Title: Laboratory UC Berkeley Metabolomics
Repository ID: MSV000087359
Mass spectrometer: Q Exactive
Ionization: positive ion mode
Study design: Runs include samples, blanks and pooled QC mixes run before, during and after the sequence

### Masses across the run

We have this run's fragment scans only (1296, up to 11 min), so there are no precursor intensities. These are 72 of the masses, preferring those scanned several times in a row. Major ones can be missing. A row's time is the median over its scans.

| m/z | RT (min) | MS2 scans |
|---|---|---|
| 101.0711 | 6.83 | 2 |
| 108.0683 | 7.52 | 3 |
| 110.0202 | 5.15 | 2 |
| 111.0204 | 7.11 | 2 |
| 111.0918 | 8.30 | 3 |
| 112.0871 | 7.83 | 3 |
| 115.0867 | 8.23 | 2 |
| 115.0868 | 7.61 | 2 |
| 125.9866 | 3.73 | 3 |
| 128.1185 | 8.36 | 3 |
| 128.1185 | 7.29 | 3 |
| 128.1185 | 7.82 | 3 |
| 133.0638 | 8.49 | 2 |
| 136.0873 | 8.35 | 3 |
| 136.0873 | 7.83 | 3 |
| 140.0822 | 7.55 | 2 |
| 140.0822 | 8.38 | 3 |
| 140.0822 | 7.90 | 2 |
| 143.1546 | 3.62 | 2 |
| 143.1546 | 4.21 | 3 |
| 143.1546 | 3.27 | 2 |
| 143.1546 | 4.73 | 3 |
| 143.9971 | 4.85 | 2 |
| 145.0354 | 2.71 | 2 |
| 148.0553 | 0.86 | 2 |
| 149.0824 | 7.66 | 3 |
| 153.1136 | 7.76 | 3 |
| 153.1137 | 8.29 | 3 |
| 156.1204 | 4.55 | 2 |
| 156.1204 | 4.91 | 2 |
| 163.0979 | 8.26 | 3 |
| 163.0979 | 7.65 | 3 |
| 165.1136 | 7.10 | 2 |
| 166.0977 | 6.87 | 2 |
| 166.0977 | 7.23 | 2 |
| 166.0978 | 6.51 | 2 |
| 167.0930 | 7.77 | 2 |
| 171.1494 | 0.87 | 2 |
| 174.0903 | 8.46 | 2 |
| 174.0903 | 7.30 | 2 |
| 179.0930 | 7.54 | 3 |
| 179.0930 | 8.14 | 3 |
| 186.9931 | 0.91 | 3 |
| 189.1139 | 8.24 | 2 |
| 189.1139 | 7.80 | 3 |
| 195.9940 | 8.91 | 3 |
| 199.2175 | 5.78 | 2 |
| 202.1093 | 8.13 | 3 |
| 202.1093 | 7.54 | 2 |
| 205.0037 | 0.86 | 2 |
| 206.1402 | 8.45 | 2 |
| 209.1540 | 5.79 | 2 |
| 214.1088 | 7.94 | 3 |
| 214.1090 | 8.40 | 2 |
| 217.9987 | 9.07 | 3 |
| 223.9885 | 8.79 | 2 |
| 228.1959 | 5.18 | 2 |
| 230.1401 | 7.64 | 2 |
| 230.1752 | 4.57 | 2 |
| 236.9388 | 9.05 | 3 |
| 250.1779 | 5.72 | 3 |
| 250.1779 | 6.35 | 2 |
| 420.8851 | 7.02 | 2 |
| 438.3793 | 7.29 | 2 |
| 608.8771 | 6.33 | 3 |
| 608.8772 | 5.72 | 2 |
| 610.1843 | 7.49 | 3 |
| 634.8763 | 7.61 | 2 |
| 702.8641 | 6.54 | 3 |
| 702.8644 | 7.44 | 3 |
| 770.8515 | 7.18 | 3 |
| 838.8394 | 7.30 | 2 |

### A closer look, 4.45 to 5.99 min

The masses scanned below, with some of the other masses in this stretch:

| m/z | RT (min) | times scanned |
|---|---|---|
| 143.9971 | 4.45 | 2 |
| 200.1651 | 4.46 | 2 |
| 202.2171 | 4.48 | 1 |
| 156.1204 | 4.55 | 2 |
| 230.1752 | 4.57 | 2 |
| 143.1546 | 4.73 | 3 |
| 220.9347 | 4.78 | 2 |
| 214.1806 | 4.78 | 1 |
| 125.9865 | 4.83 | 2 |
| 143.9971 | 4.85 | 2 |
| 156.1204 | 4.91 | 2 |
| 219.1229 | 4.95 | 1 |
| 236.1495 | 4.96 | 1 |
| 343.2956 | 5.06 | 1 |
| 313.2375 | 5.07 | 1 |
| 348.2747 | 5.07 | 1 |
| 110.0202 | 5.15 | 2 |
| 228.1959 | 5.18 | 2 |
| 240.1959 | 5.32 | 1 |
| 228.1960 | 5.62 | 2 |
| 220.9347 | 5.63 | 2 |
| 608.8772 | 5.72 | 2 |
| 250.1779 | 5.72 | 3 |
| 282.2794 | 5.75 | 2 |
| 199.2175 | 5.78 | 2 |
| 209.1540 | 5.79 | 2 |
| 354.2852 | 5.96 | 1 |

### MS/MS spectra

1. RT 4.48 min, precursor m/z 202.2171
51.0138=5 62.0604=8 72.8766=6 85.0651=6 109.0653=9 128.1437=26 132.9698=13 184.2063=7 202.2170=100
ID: Ion formula C12H28NO+; adduct and structure open.
Peak assignments:
- 62.0604 = C2H8NO+
- 85.0651 = C5H9O+
- 128.1437 = C8H18N+ (loss of C4H10O)
- 184.2063 = C12H26N+ (loss of H2O)
- 202.2170 = C12H28NO+ precursor

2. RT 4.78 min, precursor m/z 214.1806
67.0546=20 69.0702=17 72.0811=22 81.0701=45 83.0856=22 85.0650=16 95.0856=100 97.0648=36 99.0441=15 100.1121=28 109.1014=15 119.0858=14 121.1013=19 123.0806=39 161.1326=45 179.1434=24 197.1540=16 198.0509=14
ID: Ion formula C12H24NO2+; adduct and structure open.
Peak assignments:
- 67.0546 = C5H7+
- 69.0702 = C5H9+
- 81.0701 = C6H9+
- 83.0856 = C6H11+
- 85.0650 = C5H9O+
- 95.0856 = C7H11+
- 97.0648 = C6H9O+
- 99.0441 = C5H7O2+
- 109.1014 = C8H13+
- 119.0858 = C9H11+
- 121.1013 = C9H13+
- 161.1326 = C12H17+ (loss of 2 H2O + NH3)
- 179.1434 = C12H19O+ (loss of H2O + NH3)
- 197.1540 = C12H21O2+ (loss of NH3)

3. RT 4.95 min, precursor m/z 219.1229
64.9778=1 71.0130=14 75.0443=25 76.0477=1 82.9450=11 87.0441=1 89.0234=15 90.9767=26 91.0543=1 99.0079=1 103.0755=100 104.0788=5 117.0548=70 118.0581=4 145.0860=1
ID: C10H19O5+; most likely C10H18O5 as [M+H]+. No structure assigned.
Peak assignments:
- 71.0130 = C3H3O2+
- 75.0443 = C3H7O2+
- 89.0234 = C3H5O3+
- 103.0755 = C5H11O2+
- 117.0548 = C5H9O3+
Candidates for C10H18O5 [M+H]+, with the chance of each:
- diethyl 2-ethoxy-2-methylpropanedioate, CCOC(=O)C(C)(OCC)C(=O)OCC, p=7%
- ethyl 4,4-diethoxy-2-oxobutanoate, CCOC(=O)C(=O)CC(OCC)OCC, p=7%
- ethyl 4,4-diethoxy-3-oxobutanoate, CCOC(=O)CC(=O)C(OCC)OCC, p=4%
- not listed, p=82%

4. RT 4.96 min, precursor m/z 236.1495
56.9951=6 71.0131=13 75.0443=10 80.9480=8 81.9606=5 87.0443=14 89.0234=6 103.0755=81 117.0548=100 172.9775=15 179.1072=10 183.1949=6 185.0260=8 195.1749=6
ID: Elutes with scan 3, and together they fit one molecule, C10H18O5, as [M+H]+ there and [M+NH4]+ here. The ion is then C10H22NO5+.
Peak assignments:
- 71.0131 = C3H3O2+
- 75.0443 = C3H7O2+
- 87.0443 = C4H7O2+
- 89.0234 = C3H5O3+
- 103.0755 = C5H11O2+
- 117.0548 = C5H9O3+

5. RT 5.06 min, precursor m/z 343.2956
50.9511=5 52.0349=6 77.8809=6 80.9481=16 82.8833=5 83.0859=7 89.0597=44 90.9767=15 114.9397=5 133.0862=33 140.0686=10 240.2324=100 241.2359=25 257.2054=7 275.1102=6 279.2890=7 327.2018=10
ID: Ion formula C19H39N2O3+; adduct and structure open. Class: Carboxylic acids and derivatives. This ion alone may not settle the call.
Peak assignments:
- 83.0859 = C6H11+
- 240.2324 = C15H30NO+

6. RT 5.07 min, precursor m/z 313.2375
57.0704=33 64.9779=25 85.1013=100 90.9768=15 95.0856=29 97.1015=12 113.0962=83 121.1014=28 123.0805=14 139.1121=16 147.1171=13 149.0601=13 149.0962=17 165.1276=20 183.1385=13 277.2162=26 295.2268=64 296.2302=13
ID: Ion formula C18H33O4+; adduct and structure open.
Peak assignments:
- 57.0704 = C4H9+
- 85.1013 = C6H13+
- 95.0856 = C7H11+
- 97.1015 = C7H13+
- 113.0962 = C7H13O+
- 121.1014 = C9H13+
- 123.0805 = C8H11O+
- 139.1121 = C9H15O+
- 147.1171 = C11H15+
- 149.0601 = C9H9O2+
- 149.0962 = C10H13O+
- 165.1276 = C11H17O+
- 183.1385 = C11H19O2+
- 277.2162 = C18H29O2+ (loss of 2 H2O)
- 295.2268 = C18H31O3+ (loss of H2O)
Candidates for C18H32O4 [M+H]+, with the chance of each:
- 10,12-dioxooctadecanoic acid, CCCCCCC(=O)CC(=O)CCCCCCCCC(=O)O, p=13%
- not listed, p=87%

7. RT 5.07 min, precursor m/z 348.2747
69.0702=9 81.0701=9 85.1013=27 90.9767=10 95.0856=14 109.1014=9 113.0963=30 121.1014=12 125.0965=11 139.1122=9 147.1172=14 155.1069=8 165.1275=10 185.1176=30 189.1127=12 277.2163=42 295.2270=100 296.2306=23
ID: Tentatively the lipid FA 18:1;O3 (C18H34O5, [M+NH4]+).
Peak assignments:
- 69.0702 = C5H9+
- 81.0701 = C6H9+
- 85.1013 = C6H13+
- 95.0856 = C7H11+
- 109.1014 = C8H13+
- 113.0963 = C7H13O+
- 121.1014 = C9H13+
- 125.0965 = C8H13O+
- 139.1122 = C9H15O+
- 147.1172 = C11H15+
- 155.1069 = C9H15O2+
- 165.1275 = C11H17O+
- 185.1176 = C10H17O3+
- 189.1127 = C9H17O4+
- 277.2163 = C18H29O2+
- 295.2270 = C18H31O3+ (loss of 2 H2O + NH3)

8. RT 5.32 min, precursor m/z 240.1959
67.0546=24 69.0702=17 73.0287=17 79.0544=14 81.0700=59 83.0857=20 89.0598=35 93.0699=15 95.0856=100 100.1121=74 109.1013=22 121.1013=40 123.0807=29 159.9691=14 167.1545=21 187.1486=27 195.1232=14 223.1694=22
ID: Ion formula C14H26NO2+; adduct and structure open.
Peak assignments:
- 67.0546 = C5H7+
- 69.0702 = C5H9+
- 73.0287 = C3H5O2+
- 79.0544 = C6H7+
- 81.0700 = C6H9+
- 83.0857 = C6H11+
- 93.0699 = C7H9+
- 95.0856 = C7H11+
- 109.1013 = C8H13+
- 121.1013 = C9H13+
- 123.0807 = C8H11O+
- 187.1486 = C14H19+ (loss of 2 H2O + NH3)
- 223.1694 = C14H23O2+ (loss of NH3)

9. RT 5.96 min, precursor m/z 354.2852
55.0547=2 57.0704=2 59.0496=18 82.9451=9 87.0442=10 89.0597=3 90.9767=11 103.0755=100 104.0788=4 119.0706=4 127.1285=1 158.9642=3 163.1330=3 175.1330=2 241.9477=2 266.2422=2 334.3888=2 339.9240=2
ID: C17H40NO6+; most likely C17H36O6 as [M+NH4]+. No structure assigned. Class: Organooxygen compounds.
Peak assignments:
- 59.0496 = C3H7O+
- 87.0442 = C4H7O2+
- 103.0755 = C5H11O2+
- 119.0706 = C5H11O3+
Candidates for C17H36O6 [M+NH4]+, with the chance of each:
- CCCCOCCOCCOCOCCOCCOCCCC, p=42%
- not listed, p=58%

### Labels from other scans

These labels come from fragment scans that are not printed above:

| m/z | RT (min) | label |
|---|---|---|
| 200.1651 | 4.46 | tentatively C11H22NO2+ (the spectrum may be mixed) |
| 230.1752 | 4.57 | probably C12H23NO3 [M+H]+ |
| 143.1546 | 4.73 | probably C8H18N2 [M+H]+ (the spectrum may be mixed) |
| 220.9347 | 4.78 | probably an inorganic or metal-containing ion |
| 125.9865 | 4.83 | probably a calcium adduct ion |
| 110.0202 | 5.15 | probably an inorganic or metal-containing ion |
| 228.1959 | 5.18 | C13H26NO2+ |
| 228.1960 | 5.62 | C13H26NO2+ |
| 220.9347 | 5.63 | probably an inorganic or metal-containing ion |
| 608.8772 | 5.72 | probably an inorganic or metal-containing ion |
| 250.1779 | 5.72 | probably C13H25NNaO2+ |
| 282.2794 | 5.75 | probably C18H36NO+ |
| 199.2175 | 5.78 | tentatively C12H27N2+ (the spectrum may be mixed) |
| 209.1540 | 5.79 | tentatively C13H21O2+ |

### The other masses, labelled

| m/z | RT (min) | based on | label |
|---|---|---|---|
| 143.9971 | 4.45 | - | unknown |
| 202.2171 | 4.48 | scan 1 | C12H28NO+ |
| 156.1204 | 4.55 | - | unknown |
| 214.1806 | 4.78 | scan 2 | C12H24NO2+ |
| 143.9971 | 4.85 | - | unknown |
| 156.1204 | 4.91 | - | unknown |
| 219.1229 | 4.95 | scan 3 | probably C10H18O5 [M+H]+ |
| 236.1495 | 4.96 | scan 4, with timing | probably [M+NH4]+ of the molecule that gives 219.1229 (C10H18O5) |
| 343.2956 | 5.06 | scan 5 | probably C19H39N2O3+ |
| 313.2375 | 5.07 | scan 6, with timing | probably [M+H-H2O]+ of the molecule that gives 348.2747 (tentatively FA 18:1;O3) |
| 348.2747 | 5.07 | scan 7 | tentatively FA 18:1;O3, C18H34O5 [M+NH4]+ |
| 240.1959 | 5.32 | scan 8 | C14H26NO2+ |
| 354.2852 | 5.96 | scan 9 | probably C17H36O6 [M+NH4]+ |

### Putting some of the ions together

- At 4.95 min, 2 masses probably come from one molecule, C10H18O5: 219.1229 [M+H]+ and 236.1495 [M+NH4]+.
- At 5.07 min, 2 masses probably come from one molecule, tentatively FA 18:1;O3 (C18H34O5): 348.2747 [M+NH4]+ and 313.2375 [M+H-H2O]+.